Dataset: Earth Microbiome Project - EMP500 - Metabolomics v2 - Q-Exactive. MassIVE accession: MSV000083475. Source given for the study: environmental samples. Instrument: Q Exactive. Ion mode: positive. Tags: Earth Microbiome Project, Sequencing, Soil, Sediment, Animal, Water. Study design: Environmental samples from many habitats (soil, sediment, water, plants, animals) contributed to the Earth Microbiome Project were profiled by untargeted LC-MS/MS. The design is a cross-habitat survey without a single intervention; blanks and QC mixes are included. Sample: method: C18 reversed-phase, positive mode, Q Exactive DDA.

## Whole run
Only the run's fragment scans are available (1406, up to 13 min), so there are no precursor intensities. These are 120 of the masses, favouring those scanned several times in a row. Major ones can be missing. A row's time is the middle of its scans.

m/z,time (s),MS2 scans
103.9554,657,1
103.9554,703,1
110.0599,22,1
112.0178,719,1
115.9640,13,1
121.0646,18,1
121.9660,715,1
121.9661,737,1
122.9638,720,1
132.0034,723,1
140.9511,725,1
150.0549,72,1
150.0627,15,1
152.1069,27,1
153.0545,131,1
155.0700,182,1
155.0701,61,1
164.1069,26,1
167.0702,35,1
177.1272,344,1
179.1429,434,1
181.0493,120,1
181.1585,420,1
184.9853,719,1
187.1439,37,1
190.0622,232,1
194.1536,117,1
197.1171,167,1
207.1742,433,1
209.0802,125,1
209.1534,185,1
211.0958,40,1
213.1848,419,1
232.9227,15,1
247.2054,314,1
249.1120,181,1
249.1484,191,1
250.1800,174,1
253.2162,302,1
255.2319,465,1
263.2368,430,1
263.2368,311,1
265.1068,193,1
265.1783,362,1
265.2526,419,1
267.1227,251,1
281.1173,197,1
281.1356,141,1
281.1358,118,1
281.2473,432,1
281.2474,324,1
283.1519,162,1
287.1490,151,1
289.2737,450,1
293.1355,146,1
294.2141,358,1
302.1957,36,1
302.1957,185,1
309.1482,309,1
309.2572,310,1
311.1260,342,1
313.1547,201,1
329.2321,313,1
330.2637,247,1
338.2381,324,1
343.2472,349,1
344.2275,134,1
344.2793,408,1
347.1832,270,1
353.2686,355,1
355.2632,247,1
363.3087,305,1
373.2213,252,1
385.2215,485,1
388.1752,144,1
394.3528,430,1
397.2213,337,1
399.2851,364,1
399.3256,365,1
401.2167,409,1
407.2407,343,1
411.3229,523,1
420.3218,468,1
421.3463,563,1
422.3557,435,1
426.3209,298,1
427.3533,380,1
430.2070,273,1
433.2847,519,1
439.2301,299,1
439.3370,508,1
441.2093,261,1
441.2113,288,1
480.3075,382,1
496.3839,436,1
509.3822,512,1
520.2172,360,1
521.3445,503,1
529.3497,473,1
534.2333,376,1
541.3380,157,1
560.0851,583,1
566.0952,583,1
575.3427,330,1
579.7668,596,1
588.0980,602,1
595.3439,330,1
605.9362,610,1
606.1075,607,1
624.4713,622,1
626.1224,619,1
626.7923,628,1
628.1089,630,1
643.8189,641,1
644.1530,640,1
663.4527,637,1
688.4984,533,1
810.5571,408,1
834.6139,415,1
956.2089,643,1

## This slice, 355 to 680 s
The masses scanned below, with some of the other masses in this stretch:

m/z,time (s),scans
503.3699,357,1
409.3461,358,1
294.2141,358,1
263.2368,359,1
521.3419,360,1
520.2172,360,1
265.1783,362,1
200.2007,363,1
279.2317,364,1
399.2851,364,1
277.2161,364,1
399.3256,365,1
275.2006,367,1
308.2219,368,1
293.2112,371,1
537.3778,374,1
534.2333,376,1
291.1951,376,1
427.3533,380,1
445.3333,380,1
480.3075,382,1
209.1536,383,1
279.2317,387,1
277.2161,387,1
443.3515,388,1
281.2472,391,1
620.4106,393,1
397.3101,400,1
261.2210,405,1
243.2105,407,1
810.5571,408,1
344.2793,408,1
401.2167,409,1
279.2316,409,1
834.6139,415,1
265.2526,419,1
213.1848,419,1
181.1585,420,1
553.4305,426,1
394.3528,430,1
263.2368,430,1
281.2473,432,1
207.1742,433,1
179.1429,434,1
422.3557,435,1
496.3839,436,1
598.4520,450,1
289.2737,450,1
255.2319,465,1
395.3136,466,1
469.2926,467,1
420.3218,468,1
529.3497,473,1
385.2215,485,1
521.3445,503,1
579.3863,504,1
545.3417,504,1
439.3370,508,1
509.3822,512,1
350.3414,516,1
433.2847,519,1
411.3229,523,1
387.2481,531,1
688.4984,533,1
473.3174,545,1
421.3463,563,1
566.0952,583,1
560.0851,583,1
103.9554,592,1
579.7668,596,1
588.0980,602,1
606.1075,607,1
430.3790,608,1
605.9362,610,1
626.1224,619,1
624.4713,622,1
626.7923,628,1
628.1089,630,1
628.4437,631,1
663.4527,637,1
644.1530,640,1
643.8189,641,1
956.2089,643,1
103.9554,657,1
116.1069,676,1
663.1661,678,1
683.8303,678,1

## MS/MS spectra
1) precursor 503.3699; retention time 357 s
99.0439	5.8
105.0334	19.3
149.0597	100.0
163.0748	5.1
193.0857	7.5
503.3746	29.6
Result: Fragments with one fitting formula: 99.0439 C5H7O2+. Ranked ion formulas (unconfirmed): C26H51N2O7+, score 0.17; C29H52NaO5+, score 0.09. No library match.

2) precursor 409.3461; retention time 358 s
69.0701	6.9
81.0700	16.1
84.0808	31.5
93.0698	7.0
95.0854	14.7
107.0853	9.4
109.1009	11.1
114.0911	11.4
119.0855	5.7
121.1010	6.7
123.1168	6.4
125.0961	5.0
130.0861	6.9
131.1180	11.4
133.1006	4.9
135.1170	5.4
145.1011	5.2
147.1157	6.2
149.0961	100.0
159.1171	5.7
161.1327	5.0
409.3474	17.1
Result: Fragments with one fitting formula: 159.1171 C12H15+, 149.0961 C10H13O+, 145.1011 C11H13+, 135.1170 C10H15+, 131.1180 C6H15N2O+, 130.0861 C6H12NO2+, 125.0961 C8H13O+, 123.1168 C9H15+, 121.1010 C9H13+, 119.0855 C9H11+, 114.0911 C6H12NO+, 109.1009 C8H13+, 107.0853 C8H11+, 95.0854 C7H11+, 93.0698 C7H9+, 84.0808 C5H10N+, 81.0700 C6H9+, 69.0701 C5H9+. No confident formula. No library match.

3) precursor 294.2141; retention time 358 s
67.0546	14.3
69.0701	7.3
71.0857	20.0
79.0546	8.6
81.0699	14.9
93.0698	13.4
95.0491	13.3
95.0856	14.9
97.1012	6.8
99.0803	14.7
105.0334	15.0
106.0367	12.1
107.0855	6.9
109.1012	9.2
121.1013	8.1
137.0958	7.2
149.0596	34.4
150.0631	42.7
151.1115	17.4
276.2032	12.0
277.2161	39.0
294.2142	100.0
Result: Ion formula probably C18H29O3+. What was isolated is the M+1 isotope of that ion. (p = 0.85)

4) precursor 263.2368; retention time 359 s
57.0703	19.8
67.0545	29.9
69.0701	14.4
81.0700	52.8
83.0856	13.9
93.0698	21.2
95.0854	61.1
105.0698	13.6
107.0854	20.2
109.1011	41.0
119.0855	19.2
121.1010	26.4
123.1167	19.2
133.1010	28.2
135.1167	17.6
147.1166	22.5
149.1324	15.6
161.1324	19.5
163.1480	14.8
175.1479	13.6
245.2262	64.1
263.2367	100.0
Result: Composition C18H31O+; not identified further. (p = 1.00). Likely class: Fatty Acyls.
Peak assignments: m/z 57.0703 C4H9+; m/z 67.0545 C5H7+ (C13H24O lost); m/z 69.0701 C5H9+ (C13H22O lost); m/z 81.0700 C6H9+ (C12H22O lost); m/z 83.0856 C6H11+ (C12H20O lost); m/z 93.0698 C7H9+ (C11H22O lost); m/z 95.0854 C7H11+ (C11H20O lost); m/z 105.0698 C8H9+ (C10H22O lost); m/z 107.0854 C8H11+ (C10H20O lost); m/z 109.1011 C8H13+ (C10H18O lost); m/z 119.0855 C9H11+ (C9H20O lost); m/z 121.1010 C9H13+ (C9H18O lost); m/z 123.1167 C9H15+ (C9H16O lost); m/z 133.1010 C10H13+ (C8H18O lost); m/z 135.1167 C10H15+ (C8H16O lost); m/z 147.1166 C11H15+ (C7H16O lost); m/z 149.1324 C11H17+ (C7H14O lost); m/z 161.1324 C12H17+ (C6H14O lost); m/z 163.1480 C12H19+ (C6H12O lost); m/z 175.1479 C13H19+ (C5H12O lost); m/z 245.2262 C18H29+ (H2O lost); m/z 263.2367 C18H31O+ (precursor)

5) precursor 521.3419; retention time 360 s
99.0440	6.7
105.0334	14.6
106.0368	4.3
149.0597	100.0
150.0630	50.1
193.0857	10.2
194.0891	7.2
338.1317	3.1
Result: Composition C26H51NO7P+; not identified further. What was isolated is the M+1 isotope of that ion. (p = 0.90)

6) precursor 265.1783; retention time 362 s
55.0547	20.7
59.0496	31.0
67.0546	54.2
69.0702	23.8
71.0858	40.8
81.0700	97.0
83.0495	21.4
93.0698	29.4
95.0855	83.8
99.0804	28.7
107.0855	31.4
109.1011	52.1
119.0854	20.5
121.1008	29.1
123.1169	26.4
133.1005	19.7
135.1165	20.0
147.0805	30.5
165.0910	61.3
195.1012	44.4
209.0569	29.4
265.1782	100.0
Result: Fragments with one fitting formula: 165.0910 C10H13O2+, 135.1165 C10H15+, 123.1169 C9H15+, 121.1008 C9H13+, 119.0854 C9H11+, 109.1011 C8H13+, 107.0855 C8H11+, 99.0804 C6H11O+, 95.0855 C7H11+, 93.0698 C7H9+, 83.0495 C5H7O+, 81.0700 C6H9+, 71.0858 C5H11+, 69.0702 C5H9+, 67.0546 C5H7+. No confident formula. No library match.

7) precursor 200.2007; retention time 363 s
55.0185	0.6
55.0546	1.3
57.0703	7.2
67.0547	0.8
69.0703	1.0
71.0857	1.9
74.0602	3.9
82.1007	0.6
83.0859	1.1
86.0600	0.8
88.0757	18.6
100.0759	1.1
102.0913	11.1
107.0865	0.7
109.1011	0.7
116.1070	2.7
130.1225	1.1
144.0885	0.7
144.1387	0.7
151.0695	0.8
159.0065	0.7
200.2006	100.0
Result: [M+H]+ of C12H25NO; probably Dodecanamide, CCCCCCCCCCCC(N)=O or a near isomer. (p = 0.76). Likely class: Fatty Acyls.
Peak assignments: m/z 55.0546 C4H7+ (C8H19NO lost); m/z 57.0703 C4H9+ (C8H17NO lost); m/z 67.0547 C5H7+; m/z 69.0703 C5H9+ (C7H17NO lost); m/z 71.0857 C5H11+ (C7H15NO lost); m/z 74.0602 C3H8NO+ (C9H18 lost); m/z 83.0859 C6H11+ (C6H15NO lost); m/z 86.0600 C4H8NO+ (C8H18 lost); m/z 88.0757 C4H10NO+ (C8H16 lost); m/z 100.0759 C5H10NO+ (C7H16 lost); m/z 102.0913 C5H12NO+ (C7H14 lost); m/z 116.1070 C6H14NO+ (C6H12 lost); m/z 130.1225 C7H16NO+ (C5H10 lost); m/z 200.2006 C12H26NO+ (precursor)

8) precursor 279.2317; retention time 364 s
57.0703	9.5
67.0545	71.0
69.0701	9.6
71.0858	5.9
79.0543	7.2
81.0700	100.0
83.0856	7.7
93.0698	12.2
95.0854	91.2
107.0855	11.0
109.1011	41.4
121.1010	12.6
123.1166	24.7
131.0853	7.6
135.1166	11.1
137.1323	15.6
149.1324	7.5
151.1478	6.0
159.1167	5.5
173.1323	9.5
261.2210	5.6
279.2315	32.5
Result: Composition C18H31O2+; not identified further. (p = 1.00).
Peak assignments: m/z 57.0703 C4H9+; m/z 67.0545 C5H7+; m/z 69.0701 C5H9+; m/z 71.0858 C5H11+; m/z 79.0543 C6H7+; m/z 81.0700 C6H9+ (C12H22O2 lost); m/z 83.0856 C6H11+ (C12H20O2 lost); m/z 93.0698 C7H9+ (C11H22O2 lost); m/z 95.0854 C7H11+ (C11H20O2 lost); m/z 107.0855 C8H11+ (C10H20O2 lost); m/z 109.1011 C8H13+ (C10H18O2 lost); m/z 121.1010 C9H13+ (C9H18O2 lost); m/z 123.1166 C9H15+ (C9H16O2 lost); m/z 131.0853 C10H11+; m/z 135.1166 C10H15+ (C8H16O2 lost); m/z 137.1323 C10H17+ (C8H14O2 lost); m/z 149.1324 C11H17+ (C7H14O2 lost); m/z 151.1478 C11H19+ (C7H12O2 lost); m/z 261.2210 C18H29O+ (H2O lost); m/z 279.2315 C18H31O2+ (precursor)

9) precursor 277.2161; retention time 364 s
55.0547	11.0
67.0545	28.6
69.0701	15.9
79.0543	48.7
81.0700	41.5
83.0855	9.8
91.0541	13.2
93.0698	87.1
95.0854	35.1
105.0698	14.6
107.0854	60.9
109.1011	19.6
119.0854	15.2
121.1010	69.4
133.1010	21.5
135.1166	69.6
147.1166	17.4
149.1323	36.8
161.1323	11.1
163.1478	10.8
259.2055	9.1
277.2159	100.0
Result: Composition C18H29O2+; not identified further. (p = 1.00).
Peak assignments: m/z 55.0547 C4H7+; m/z 67.0545 C5H7+; m/z 69.0701 C5H9+; m/z 79.0543 C6H7+ (C12H22O2 lost); m/z 81.0700 C6H9+ (C12H20O2 lost); m/z 83.0855 C6H11+ (C12H18O2 lost); m/z 91.0541 C7H7+ (C11H22O2 lost); m/z 93.0698 C7H9+ (C11H20O2 lost); m/z 95.0854 C7H11+ (C11H18O2 lost); m/z 105.0698 C8H9+ (C10H20O2 lost); m/z 107.0854 C8H11+ (C10H18O2 lost); m/z 109.1011 C8H13+ (C10H16O2 lost); m/z 119.0854 C9H11+ (C9H18O2 lost); m/z 121.1010 C9H13+ (C9H16O2 lost); m/z 133.1010 C10H13+ (C8H16O2 lost); m/z 135.1166 C10H15+ (C8H14O2 lost); m/z 147.1166 C11H15+ (C7H14O2 lost); m/z 149.1323 C11H17+ (C7H12O2 lost); m/z 161.1323 C12H17+ (C6H12O2 lost); m/z 163.1478 C12H19+ (C6H10O2 lost); m/z 259.2055 C18H27O+ (H2O lost); m/z 277.2159 C18H29O2+ (precursor)

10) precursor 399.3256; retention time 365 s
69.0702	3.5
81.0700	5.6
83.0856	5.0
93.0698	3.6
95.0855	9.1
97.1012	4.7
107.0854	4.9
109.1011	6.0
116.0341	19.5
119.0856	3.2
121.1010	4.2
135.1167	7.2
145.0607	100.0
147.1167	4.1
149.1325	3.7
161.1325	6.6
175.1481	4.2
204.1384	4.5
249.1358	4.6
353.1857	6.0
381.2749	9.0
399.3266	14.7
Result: Composition C27H43O2+; not identified further. Some main peaks are unassigned, so the spectrum may be mixed.

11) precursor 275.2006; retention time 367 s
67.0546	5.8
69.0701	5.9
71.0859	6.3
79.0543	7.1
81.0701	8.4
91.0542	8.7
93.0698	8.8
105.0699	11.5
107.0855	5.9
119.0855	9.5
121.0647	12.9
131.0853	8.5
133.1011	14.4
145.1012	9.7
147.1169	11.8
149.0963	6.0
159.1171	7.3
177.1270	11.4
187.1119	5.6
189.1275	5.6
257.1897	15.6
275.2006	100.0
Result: Composition C18H27O2+; not identified further. (p = 1.00).
Peak assignments: m/z 67.0546 C5H7+; m/z 69.0701 C5H9+; m/z 71.0859 C5H11+; m/z 79.0543 C6H7+ (C12H20O2 lost); m/z 81.0701 C6H9+ (C12H18O2 lost); m/z 91.0542 C7H7+ (C11H20O2 lost); m/z 93.0698 C7H9+ (C11H18O2 lost); m/z 105.0699 C8H9+ (C10H18O2 lost); m/z 107.0855 C8H11+ (C10H16O2 lost); m/z 119.0855 C9H11+ (C9H16O2 lost); m/z 121.0647 C8H9O+ (C10H18O lost); m/z 131.0853 C10H11+ (C8H16O2 lost); m/z 133.1011 C10H13+ (C8H14O2 lost); m/z 145.1012 C11H13+ (C7H14O2 lost); m/z 147.1169 C11H15+ (C7H12O2 lost); m/z 149.0963 C10H13O+ (C8H14O lost); m/z 159.1171 C12H15+ (C6H12O2 lost); m/z 177.1270 C12H17O+ (C6H10O lost); m/z 187.1119 C13H15O+ (C5H12O lost); m/z 189.1275 C13H17O+ (C5H10O lost); m/z 257.1897 C18H25O+ (H2O lost); m/z 275.2006 C18H27O2+ (precursor)

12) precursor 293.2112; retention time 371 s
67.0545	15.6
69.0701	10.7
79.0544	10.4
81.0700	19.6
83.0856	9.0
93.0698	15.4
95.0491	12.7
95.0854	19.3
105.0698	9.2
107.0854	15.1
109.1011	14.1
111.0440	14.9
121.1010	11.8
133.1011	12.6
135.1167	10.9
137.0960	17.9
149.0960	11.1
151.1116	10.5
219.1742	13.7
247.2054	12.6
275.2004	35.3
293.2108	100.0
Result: Composition C18H29O3+; not identified further. (p = 1.00). Likely class: Fatty Acyls.
Peak assignments: m/z 67.0545 C5H7+; m/z 69.0701 C5H9+; m/z 79.0544 C6H7+; m/z 81.0700 C6H9+; m/z 83.0856 C6H11+; m/z 93.0698 C7H9+; m/z 95.0491 C6H7O+ (C12H22O2 lost); m/z 95.0854 C7H11+ (C11H18O3 lost); m/z 105.0698 C8H9+ (C10H20O3 lost); m/z 107.0854 C8H11+ (C10H18O3 lost); m/z 109.1011 C8H13+ (C10H16O3 lost); m/z 111.0440 C6H7O2+ (C12H22O lost); m/z 121.1010 C9H13+ (C9H16O3 lost); m/z 133.1011 C10H13+ (C8H16O3 lost); m/z 135.1167 C10H15+ (C8H14O3 lost); m/z 137.0960 C9H13O+ (C9H16O2 lost); m/z 149.0960 C10H13O+ (C8H16O2 lost); m/z 151.1116 C10H15O+ (C8H14O2 lost); m/z 219.1742 C15H23O+ (C3H6O2 lost); m/z 247.2054 C17H27O+ (CH2O2 lost); m/z 275.2004 C18H27O2+ (H2O lost); m/z 293.2108 C18H29O3+ (precursor)

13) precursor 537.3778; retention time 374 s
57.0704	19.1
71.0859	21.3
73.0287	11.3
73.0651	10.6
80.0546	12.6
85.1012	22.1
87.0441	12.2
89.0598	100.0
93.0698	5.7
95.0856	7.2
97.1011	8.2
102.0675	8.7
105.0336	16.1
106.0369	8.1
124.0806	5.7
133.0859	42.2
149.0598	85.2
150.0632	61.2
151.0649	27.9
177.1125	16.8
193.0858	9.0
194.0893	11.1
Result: Ion formula probably C31H53O7+. (p = 0.51).
Candidates for C31H52O7 [M+H]+, with the chance of each: CCCCCCCCCCCCCCCC(=O)OCCOCCOCCOCCOC(=O)c1ccccc1, p=0.11; none of these, p=0.89
Peak assignments: m/z 57.0704 C4H9+; m/z 71.0859 C5H11+; m/z 73.0287 C3H5O2+; m/z 73.0651 C4H9O+; m/z 85.1012 C6H13+; m/z 87.0441 C4H7O2+; m/z 93.0698 C7H9+; m/z 95.0856 C7H11+; m/z 97.1011 C7H13+; m/z 105.0336 C7H5O+; m/z 149.0598 C9H9O2+; m/z 193.0858 C11H13O3+

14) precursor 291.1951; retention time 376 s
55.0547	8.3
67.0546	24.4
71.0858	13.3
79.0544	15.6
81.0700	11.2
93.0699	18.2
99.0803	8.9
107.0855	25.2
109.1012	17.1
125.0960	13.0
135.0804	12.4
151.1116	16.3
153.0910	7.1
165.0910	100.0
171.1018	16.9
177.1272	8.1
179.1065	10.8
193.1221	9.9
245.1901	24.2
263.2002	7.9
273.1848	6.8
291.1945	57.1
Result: Composition C18H27O3+; not identified further. (p = 1.00).
Peak assignments: m/z 55.0547 C4H7+; m/z 67.0546 C5H7+; m/z 71.0858 C5H11+; m/z 79.0544 C6H7+; m/z 81.0700 C6H9+; m/z 93.0699 C7H9+ (C11H18O3 lost); m/z 99.0803 C6H11O+ (C12H16O2 lost); m/z 107.0855 C8H11+ (C10H16O3 lost); m/z 109.1012 C8H13+ (C10H14O3 lost); m/z 125.0960 C8H13O+ (C10H14O2 lost); m/z 135.0804 C9H11O+ (C9H16O2 lost); m/z 151.1116 C10H15O+ (C8H12O2 lost); m/z 153.0910 C9H13O2+ (C9H14O lost); m/z 165.0910 C10H13O2+ (C8H14O lost); m/z 171.1018 C9H15O3+ (C9H12 lost); m/z 177.1272 C12H17O+ (C6H10O2 lost); m/z 179.1065 C11H15O2+ (C7H12O lost); m/z 193.1221 C12H17O2+ (C6H10O lost); m/z 245.1901 C17H25O+ (CH2O2 lost); m/z 263.2002 C17H27O2+ (CO lost); m/z 273.1848 C18H25O2+ (H2O lost); m/z 291.1945 C18H27O3+ (precursor)

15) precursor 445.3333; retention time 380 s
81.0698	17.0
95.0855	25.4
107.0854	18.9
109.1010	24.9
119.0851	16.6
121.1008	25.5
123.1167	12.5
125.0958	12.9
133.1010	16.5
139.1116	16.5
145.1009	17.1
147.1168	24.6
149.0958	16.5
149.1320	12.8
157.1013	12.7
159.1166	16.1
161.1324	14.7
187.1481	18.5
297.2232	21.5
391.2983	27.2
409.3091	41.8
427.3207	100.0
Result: Fragments with one fitting formula: 161.1324 C12H17+, 159.1166 C12H15+, 157.1013 C12H13+, 149.1320 C11H17+, 149.0958 C10H13O+, 147.1168 C11H15+, 145.1009 C11H13+, 139.1116 C9H15O+, 133.1010 C10H13+, 125.0958 C8H13O+, 123.1167 C9H15+, 121.1008 C9H13+, 119.0851 C9H11+, 109.1010 C8H13+, 107.0854 C8H11+, 95.0855 C7H11+, 81.0698 C6H9+. No confident formula. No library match.

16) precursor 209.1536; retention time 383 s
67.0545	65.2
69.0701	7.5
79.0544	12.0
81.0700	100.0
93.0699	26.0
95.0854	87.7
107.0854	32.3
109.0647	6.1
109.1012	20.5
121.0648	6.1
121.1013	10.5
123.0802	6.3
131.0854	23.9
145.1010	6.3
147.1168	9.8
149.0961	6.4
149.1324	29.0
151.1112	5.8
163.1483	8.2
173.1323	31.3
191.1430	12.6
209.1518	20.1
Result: Composition C13H21O2+; not identified further. (p = 1.00).
Peak assignments: m/z 67.0545 C5H7+ (C8H14O2 lost); m/z 69.0701 C5H9+ (C8H12O2 lost); m/z 79.0544 C6H7+ (C7H14O2 lost); m/z 81.0700 C6H9+ (C7H12O2 lost); m/z 93.0699 C7H9+ (C6H12O2 lost); m/z 95.0854 C7H11+ (C6H10O2 lost); m/z 107.0854 C8H11+ (C5H10O2 lost); m/z 109.0647 C7H9O+ (C6H12O lost); m/z 109.1012 C8H13+ (C5H8O2 lost); m/z 121.0648 C8H9O+ (C5H12O lost); m/z 121.1013 C9H13+ (C4H8O2 lost); m/z 123.0802 C8H11O+ (C5H10O lost); m/z 131.0854 C10H11+; m/z 145.1010 C11H13+; m/z 147.1168 C11H15+ (C2H6O2 lost); m/z 149.0961 C10H13O+ (C3H8O lost); m/z 149.1324 C11H17+ (C2H4O2 lost); m/z 151.1112 C10H15O+ (C3H6O lost); m/z 163.1483 C12H19+ (CH2O2 lost); m/z 173.1323 C13H17+ (2 H2O lost); m/z 191.1430 C13H19O+ (H2O lost); m/z 209.1518 C13H21O2+ (precursor)

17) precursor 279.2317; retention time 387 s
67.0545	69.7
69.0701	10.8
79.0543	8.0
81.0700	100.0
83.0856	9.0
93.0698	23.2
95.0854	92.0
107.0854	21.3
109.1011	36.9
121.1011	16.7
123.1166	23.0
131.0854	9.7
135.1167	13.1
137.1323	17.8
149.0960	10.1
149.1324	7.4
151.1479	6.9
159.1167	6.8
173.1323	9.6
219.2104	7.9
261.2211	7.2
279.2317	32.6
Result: Composition C18H31O2+; not identified further. (p = 1.00).
Peak assignments: m/z 67.0545 C5H7+; m/z 69.0701 C5H9+; m/z 79.0543 C6H7+; m/z 81.0700 C6H9+ (C12H22O2 lost); m/z 83.0856 C6H11+ (C12H20O2 lost); m/z 93.0698 C7H9+ (C11H22O2 lost); m/z 95.0854 C7H11+ (C11H20O2 lost); m/z 107.0854 C8H11+ (C10H20O2 lost); m/z 109.1011 C8H13+ (C10H18O2 lost); m/z 121.1011 C9H13+ (C9H18O2 lost); m/z 123.1166 C9H15+ (C9H16O2 lost); m/z 131.0854 C10H11+; m/z 135.1167 C10H15+ (C8H16O2 lost); m/z 137.1323 C10H17+ (C8H14O2 lost); m/z 149.0960 C10H13O+ (C8H18O lost); m/z 149.1324 C11H17+ (C7H14O2 lost); m/z 151.1479 C11H19+ (C7H12O2 lost); m/z 219.2104 C16H27+ (C2H4O2 lost); m/z 261.2211 C18H29O+ (H2O lost); m/z 279.2317 C18H31O2+ (precursor)

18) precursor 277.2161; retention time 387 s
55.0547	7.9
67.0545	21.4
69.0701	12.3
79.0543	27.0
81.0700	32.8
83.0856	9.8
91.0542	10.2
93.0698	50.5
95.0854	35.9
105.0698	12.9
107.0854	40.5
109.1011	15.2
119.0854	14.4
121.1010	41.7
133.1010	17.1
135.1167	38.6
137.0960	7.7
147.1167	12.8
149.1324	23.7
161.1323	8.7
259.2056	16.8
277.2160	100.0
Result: Composition C18H29O2+; not identified further. (p = 1.00).
Peak assignments: m/z 55.0547 C4H7+; m/z 67.0545 C5H7+; m/z 69.0701 C5H9+; m/z 79.0543 C6H7+ (C12H22O2 lost); m/z 81.0700 C6H9+ (C12H20O2 lost); m/z 83.0856 C6H11+ (C12H18O2 lost); m/z 91.0542 C7H7+ (C11H22O2 lost); m/z 93.0698 C7H9+ (C11H20O2 lost); m/z 95.0854 C7H11+ (C11H18O2 lost); m/z 105.0698 C8H9+ (C10H20O2 lost); m/z 107.0854 C8H11+ (C10H18O2 lost); m/z 109.1011 C8H13+ (C10H16O2 lost); m/z 119.0854 C9H11+ (C9H18O2 lost); m/z 121.1010 C9H13+ (C9H16O2 lost); m/z 133.1010 C10H13+ (C8H16O2 lost); m/z 135.1167 C10H15+ (C8H14O2 lost); m/z 137.0960 C9H13O+ (C9H16O lost); m/z 147.1167 C11H15+ (C7H14O2 lost); m/z 149.1324 C11H17+ (C7H12O2 lost); m/z 161.1323 C12H17+ (C6H12O2 lost); m/z 259.2056 C18H27O+ (H2O lost); m/z 277.2160 C18H29O2+ (precursor)

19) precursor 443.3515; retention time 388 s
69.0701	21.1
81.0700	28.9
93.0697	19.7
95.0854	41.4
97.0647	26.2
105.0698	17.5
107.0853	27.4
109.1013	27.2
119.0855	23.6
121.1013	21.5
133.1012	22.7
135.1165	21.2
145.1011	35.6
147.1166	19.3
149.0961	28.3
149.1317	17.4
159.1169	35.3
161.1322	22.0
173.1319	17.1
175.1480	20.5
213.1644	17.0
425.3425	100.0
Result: Composition C29H47O3+; not identified further. (p = 1.00).
Peak assignments: m/z 69.0701 C5H9+; m/z 81.0700 C6H9+; m/z 93.0697 C7H9+; m/z 95.0854 C7H11+; m/z 97.0647 C6H9O+; m/z 105.0698 C8H9+; m/z 107.0853 C8H11+; m/z 109.1013 C8H13+; m/z 119.0855 C9H11+; m/z 121.1013 C9H13+; m/z 133.1012 C10H13+; m/z 135.1165 C10H15+; m/z 145.1011 C11H13+; m/z 147.1166 C11H15+; m/z 149.0961 C10H13O+; m/z 149.1317 C11H17+; m/z 159.1169 C12H15+; m/z 161.1322 C12H17+; m/z 173.1319 C13H17+; m/z 175.1480 C13H19+; m/z 213.1644 C16H21+

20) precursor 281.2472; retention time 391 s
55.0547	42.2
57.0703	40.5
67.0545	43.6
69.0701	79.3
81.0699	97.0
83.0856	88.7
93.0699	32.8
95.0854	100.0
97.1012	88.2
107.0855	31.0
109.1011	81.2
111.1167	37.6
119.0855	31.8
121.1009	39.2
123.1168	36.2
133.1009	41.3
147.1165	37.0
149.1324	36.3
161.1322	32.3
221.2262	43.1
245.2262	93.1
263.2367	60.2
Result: Composition C18H33O2+; not identified further. (p = 1.00).
Peak assignments: m/z 55.0547 C4H7+; m/z 57.0703 C4H9+; m/z 67.0545 C5H7+; m/z 69.0701 C5H9+; m/z 81.0699 C6H9+; m/z 83.0856 C6H11+ (C12H22O2 lost); m/z 93.0699 C7H9+ (C11H24O2 lost); m/z 95.0854 C7H11+ (C11H22O2 lost); m/z 97.1012 C7H13+ (C11H20O2 lost); m/z 107.0855 C8H11+ (C10H22O2 lost); m/z 109.1011 C8H13+ (C10H20O2 lost); m/z 111.1167 C8H15+ (C10H18O2 lost); m/z 119.0855 C9H11+; m/z 121.1009 C9H13+ (C9H20O2 lost); m/z 123.1168 C9H15+ (C9H18O2 lost); m/z 133.1009 C10H13+; m/z 147.1165 C11H15+; m/z 149.1324 C11H17+ (C7H16O2 lost); m/z 221.2262 C16H29+ (C2H4O2 lost); m/z 245.2262 C18H29+ (2 H2O lost); m/z 263.2367 C18H31O+ (H2O lost)

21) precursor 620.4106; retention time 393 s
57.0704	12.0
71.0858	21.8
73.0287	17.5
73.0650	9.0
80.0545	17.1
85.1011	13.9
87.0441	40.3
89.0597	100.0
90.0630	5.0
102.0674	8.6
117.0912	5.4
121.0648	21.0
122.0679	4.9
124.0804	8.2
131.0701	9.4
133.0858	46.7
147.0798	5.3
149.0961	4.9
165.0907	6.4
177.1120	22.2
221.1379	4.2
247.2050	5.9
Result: Fragments with one fitting formula: 147.0798 C10H11O+, 133.0858 C6H13O3+, 131.0701 C6H11O3+, 121.0648 C8H9O+, 117.0912 C6H13O2+, 89.0597 C4H9O2+, 87.0441 C4H7O2+, 85.1011 C6H13+, 73.0650 C4H9O+, 73.0287 C3H5O2+, 71.0858 C5H11+. No confident formula. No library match.

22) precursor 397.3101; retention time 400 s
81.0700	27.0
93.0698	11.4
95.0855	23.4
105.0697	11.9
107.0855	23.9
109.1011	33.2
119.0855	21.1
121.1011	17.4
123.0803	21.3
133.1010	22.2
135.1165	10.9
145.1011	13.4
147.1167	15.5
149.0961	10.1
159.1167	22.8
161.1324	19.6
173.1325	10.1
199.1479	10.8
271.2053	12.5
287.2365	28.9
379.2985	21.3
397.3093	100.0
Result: Composition C27H41O2+; not identified further. (p = 0.99).
Candidates for C27H42O3 [M+H-H2O]+, with the chance of each: delta7-Dafachronic acid, CC(CCCC(C)C1CCC2C3=CCC4CC(=O)CCC4(C)C3CCC21C)C(=O)O, p=0.18; none of these, p=0.82
Peak assignments: m/z 81.0700 C6H9+; m/z 93.0698 C7H9+; m/z 95.0855 C7H11+; m/z 105.0697 C8H9+; m/z 107.0855 C8H11+; m/z 109.1011 C8H13+; m/z 119.0855 C9H11+; m/z 121.1011 C9H13+; m/z 123.0803 C8H11O+; m/z 133.1010 C10H13+; m/z 135.1165 C10H15+; m/z 145.1011 C11H13+; m/z 147.1167 C11H15+; m/z 149.0961 C10H13O+; m/z 159.1167 C12H15+; m/z 161.1324 C12H17+; m/z 173.1325 C13H17+; m/z 199.1479 C15H19+ (C12H22O2 lost); m/z 271.2053 C19H27O+ (C8H14O lost); m/z 287.2365 C20H31O+ (C7H10O lost); m/z 379.2985 C27H39O+ (H2O lost); m/z 397.3093 C27H41O2+ (precursor)

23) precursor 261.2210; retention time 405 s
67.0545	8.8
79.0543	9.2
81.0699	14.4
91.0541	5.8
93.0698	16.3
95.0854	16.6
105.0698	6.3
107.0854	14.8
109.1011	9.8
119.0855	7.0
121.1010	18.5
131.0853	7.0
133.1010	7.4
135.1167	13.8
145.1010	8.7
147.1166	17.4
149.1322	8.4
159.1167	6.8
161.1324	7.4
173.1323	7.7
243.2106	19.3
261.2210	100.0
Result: Composition C18H29O+; not identified further. (p = 1.00).
Peak assignments: m/z 67.0545 C5H7+ (C13H22O lost); m/z 79.0543 C6H7+ (C12H22O lost); m/z 81.0699 C6H9+ (C12H20O lost); m/z 91.0541 C7H7+ (C11H22O lost); m/z 93.0698 C7H9+ (C11H20O lost); m/z 95.0854 C7H11+ (C11H18O lost); m/z 105.0698 C8H9+ (C10H20O lost); m/z 107.0854 C8H11+ (C10H18O lost); m/z 109.1011 C8H13+ (C10H16O lost); m/z 119.0855 C9H11+ (C9H18O lost); m/z 121.1010 C9H13+ (C9H16O lost); m/z 131.0853 C10H11+ (C8H18O lost); m/z 133.1010 C10H13+ (C8H16O lost); m/z 135.1167 C10H15+ (C8H14O lost); m/z 145.1010 C11H13+ (C7H16O lost); m/z 147.1166 C11H15+ (C7H14O lost); m/z 149.1322 C11H17+ (C7H12O lost); m/z 159.1167 C12H15+ (C6H14O lost); m/z 161.1324 C12H17+ (C6H12O lost); m/z 173.1323 C13H17+ (C5H12O lost); m/z 243.2106 C18H27+ (H2O lost); m/z 261.2210 C18H29O+ (precursor)

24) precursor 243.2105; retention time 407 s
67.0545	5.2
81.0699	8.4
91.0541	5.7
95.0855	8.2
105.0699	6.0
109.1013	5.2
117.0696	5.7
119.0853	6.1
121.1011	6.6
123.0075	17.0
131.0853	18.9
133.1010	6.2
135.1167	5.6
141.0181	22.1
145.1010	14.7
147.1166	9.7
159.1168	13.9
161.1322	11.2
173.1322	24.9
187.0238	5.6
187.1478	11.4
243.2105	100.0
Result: Composition C18H27+; not identified further. (p = 1.00).
Candidates for C18H28O [M+H-H2O]+, with the chance of each: CCC=CCC=CCC=CC=CC(O)CC=CCC (in silico), p=0.04; CCC=CCC=CC=CC(O)CC=CCC=CCC (in silico), p=0.03; CCC=CCC=CCC=CCC=CC=CC(O)CC (in silico), p=0.03; none of these, p=0.90
Peak assignments: m/z 67.0545 C5H7+ (C13H20 lost); m/z 81.0699 C6H9+ (C12H18 lost); m/z 91.0541 C7H7+ (C11H20 lost); m/z 95.0855 C7H11+ (C11H16 lost); m/z 105.0699 C8H9+ (C10H18 lost); m/z 109.1013 C8H13+ (C10H14 lost); m/z 117.0696 C9H9+ (C9H18 lost); m/z 119.0853 C9H11+ (C9H16 lost); m/z 121.1011 C9H13+ (C9H14 lost); m/z 131.0853 C10H11+ (C8H16 lost); m/z 133.1010 C10H13+ (C8H14 lost); m/z 135.1167 C10H15+ (C8H12 lost); m/z 145.1010 C11H13+ (C7H14 lost); m/z 147.1166 C11H15+ (C7H12 lost); m/z 159.1168 C12H15+ (C6H12 lost); m/z 161.1322 C12H17+ (C6H10 lost); m/z 173.1322 C13H17+ (C5H10 lost); m/z 187.1478 C14H19+ (C4H8 lost); m/z 243.2105 C18H27+ (precursor)

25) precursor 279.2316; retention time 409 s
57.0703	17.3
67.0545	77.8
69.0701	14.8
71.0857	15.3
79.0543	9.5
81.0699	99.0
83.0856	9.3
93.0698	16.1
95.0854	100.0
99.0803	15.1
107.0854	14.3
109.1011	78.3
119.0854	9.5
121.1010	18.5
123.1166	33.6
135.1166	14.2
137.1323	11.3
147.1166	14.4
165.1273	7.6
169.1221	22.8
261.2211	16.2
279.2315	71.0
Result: Composition C18H31O2+; not identified further. (p = 1.00). Likely class: Fatty Acyls.
Peak assignments: m/z 57.0703 C4H9+; m/z 67.0545 C5H7+; m/z 69.0701 C5H9+; m/z 71.0857 C5H11+; m/z 79.0543 C6H7+; m/z 81.0699 C6H9+ (C12H22O2 lost); m/z 83.0856 C6H11+ (C12H20O2 lost); m/z 93.0698 C7H9+ (C11H22O2 lost); m/z 95.0854 C7H11+ (C11H20O2 lost); m/z 99.0803 C6H11O+ (C12H20O lost); m/z 107.0854 C8H11+ (C10H20O2 lost); m/z 109.1011 C8H13+ (C10H18O2 lost); m/z 119.0854 C9H11+ (C9H20O2 lost); m/z 121.1010 C9H13+ (C9H18O2 lost); m/z 123.1166 C9H15+ (C9H16O2 lost); m/z 135.1166 C10H15+ (C8H16O2 lost); m/z 137.1323 C10H17+ (C8H14O2 lost); m/z 147.1166 C11H15+ (C7H16O2 lost); m/z 165.1273 C11H17O+ (C7H14O lost); m/z 169.1221 C10H17O2+ (C8H14 lost); m/z 261.2211 C18H29O+ (H2O lost); m/z 279.2315 C18H31O2+ (precursor)

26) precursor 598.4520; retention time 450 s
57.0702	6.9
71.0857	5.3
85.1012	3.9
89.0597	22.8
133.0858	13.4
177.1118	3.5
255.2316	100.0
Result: [M+NH4]+ of C30H60O10; probably CCCCCCCCCCCCCC(=O)OCCOCCOCCOCCOCCOCCOCCOCCO or a near isomer. (p = 0.74). Likely class: Fatty Acyls.
Peak assignments: m/z 57.0702 C4H9+; m/z 71.0857 C5H11+; m/z 89.0597 C4H9O2+; m/z 133.0858 C6H13O3+; m/z 255.2316 C16H31O2+

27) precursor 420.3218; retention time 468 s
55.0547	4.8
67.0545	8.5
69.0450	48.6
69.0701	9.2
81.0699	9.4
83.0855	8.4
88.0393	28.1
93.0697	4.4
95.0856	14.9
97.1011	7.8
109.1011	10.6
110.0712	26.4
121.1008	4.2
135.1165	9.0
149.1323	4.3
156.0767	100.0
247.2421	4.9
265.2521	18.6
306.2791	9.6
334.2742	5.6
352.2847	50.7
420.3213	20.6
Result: Ion formula probably C24H42N3O3+. (p = 0.62).
Peak assignments: m/z 55.0547 C4H7+; m/z 67.0545 C5H7+; m/z 69.0450 C3H5N2+; m/z 69.0701 C5H9+; m/z 81.0699 C6H9+; m/z 83.0855 C6H11+; m/z 88.0393 C3H6NO2+; m/z 93.0697 C7H9+; m/z 95.0856 C7H11+; m/z 97.1011 C7H13+; m/z 109.1011 C8H13+; m/z 110.0712 C5H8N3+; m/z 121.1008 C9H13+; m/z 135.1165 C10H15+; m/z 149.1323 C11H17+; m/z 156.0767 C6H10N3O2+; m/z 247.2421 C18H31+ (C6H11N3O3 lost); m/z 265.2521 C18H33O+ (C6H9N3O2 lost); m/z 306.2791 C20H36NO+ (C4H6N2O2 lost); m/z 334.2742 C21H36NO2+ (C3H6N2O lost); m/z 352.2847 C21H38NO3+ (C3H4N2 lost); m/z 420.3213 C24H42N3O3+ (precursor)

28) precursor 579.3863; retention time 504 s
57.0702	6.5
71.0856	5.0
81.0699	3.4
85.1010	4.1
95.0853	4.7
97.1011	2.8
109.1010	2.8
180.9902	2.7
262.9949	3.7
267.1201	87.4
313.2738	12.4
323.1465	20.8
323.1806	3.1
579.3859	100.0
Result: Ion formula probably C31H56NaO8+.
Peak assignments: m/z 57.0702 C4H9+; m/z 71.0856 C5H11+; m/z 85.1010 C6H13+; m/z 95.0853 C7H11+; m/z 267.1201 C12H20NaO5+; m/z 313.2738 C19H37O3+; m/z 323.1465 C15H24NaO6+; m/z 579.3859 C31H56NaO8+ (precursor)

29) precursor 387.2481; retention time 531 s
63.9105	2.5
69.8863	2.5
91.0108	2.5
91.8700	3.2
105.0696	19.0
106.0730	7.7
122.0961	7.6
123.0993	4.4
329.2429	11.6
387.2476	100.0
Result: Fragments with one fitting formula: 122.0961 C8H12N+, 105.0696 C8H9+. No confident formula. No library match.

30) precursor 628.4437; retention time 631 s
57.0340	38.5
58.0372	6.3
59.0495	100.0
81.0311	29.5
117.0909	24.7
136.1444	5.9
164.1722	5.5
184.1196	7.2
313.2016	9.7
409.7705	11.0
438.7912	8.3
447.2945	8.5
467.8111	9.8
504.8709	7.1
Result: Fragments with one fitting formula: 117.0909 C6H13O2+, 59.0495 C3H7O+. No confident formula. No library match.

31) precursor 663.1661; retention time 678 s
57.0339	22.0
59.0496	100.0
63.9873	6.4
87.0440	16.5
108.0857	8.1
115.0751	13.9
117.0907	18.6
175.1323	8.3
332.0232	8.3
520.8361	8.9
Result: Fragments with one fitting formula: 117.0907 C6H13O2+, 115.0751 C6H11O2+, 87.0440 C4H7O2+, 59.0496 C3H7O+, 57.0339 C3H5O+. Ranked ion formulas (unconfirmed): C32H32NaO14+, score 0.17. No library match.

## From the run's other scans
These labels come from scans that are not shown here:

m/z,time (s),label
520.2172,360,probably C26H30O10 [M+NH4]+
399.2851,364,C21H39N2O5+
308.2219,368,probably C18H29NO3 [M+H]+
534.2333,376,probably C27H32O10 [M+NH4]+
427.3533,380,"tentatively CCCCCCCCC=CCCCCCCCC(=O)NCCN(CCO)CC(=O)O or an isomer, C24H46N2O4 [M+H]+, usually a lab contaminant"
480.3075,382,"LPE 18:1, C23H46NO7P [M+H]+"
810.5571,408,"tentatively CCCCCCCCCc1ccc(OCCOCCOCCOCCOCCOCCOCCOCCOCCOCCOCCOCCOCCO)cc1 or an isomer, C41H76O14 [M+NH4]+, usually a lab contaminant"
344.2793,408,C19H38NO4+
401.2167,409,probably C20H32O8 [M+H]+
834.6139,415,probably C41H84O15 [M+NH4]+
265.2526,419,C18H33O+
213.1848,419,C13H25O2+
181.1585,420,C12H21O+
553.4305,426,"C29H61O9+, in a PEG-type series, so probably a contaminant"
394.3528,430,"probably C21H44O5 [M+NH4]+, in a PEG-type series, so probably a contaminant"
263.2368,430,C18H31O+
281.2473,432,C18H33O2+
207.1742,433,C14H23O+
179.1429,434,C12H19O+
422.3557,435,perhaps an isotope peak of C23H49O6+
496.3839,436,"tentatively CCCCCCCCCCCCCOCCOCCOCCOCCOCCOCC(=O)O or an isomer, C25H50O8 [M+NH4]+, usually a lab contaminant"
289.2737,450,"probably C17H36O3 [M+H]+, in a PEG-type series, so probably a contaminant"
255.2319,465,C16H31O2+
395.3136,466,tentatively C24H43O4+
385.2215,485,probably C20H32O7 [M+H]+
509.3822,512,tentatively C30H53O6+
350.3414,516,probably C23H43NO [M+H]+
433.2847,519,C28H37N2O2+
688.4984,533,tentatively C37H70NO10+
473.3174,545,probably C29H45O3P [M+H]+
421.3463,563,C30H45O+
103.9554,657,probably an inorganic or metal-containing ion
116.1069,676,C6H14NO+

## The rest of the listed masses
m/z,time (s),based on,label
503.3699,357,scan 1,unassigned
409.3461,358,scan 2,unassigned
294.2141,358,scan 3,perhaps an isotope peak of C18H29O3+
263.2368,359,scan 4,C18H31O+
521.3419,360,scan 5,perhaps an isotope peak of C26H51NO7P+
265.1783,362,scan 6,unassigned
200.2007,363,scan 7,"likely Dodecanamide or an isomer, C12H25NO [M+H]+, usually a lab contaminant"
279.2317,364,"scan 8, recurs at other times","C18H31O2+ (perhaps background, or a peak's tail)"
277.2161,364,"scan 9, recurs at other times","C18H29O2+ (perhaps background, or a peak's tail)"
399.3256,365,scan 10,probably C27H43O2+ (the spectrum may be mixed)
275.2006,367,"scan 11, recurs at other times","C18H27O2+ (perhaps background, or a peak's tail)"
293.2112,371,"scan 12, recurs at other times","C18H29O3+ (perhaps background, or a peak's tail)"
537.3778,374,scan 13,tentatively C31H53O7+
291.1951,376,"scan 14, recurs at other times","C18H27O3+ (perhaps background, or a peak's tail)"
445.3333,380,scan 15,unassigned
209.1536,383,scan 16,C13H21O2+
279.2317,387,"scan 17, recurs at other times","C18H31O2+ (perhaps background, or a peak's tail)"
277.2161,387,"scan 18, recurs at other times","C18H29O2+ (perhaps background, or a peak's tail)"
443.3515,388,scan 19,C29H47O3+
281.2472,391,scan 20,C18H33O2+
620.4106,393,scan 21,unassigned
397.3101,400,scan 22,C27H41O2+
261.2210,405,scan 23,C18H29O+
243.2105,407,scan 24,C18H27+
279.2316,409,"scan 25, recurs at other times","C18H31O2+ (perhaps background, or a peak's tail)"
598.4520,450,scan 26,"likely CCCCCCCCCCCCCC(=O)OCCOCCOCCOCCOCCOCCOCCOCCO or an isomer, C30H60O10 [M+NH4]+, usually a lab contaminant"
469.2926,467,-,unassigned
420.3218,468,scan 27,tentatively C24H42N3O3+
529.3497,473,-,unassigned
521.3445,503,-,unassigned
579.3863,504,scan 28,tentatively C31H56NaO8+
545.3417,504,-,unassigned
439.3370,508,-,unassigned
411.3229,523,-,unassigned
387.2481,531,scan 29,unassigned
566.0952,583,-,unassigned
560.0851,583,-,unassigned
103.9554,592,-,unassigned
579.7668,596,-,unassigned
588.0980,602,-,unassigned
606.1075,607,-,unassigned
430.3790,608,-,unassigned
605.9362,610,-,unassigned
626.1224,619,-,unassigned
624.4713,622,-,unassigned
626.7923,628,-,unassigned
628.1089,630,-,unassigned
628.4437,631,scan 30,unassigned
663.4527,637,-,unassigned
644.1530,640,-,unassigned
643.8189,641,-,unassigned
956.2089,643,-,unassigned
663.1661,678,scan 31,unassigned
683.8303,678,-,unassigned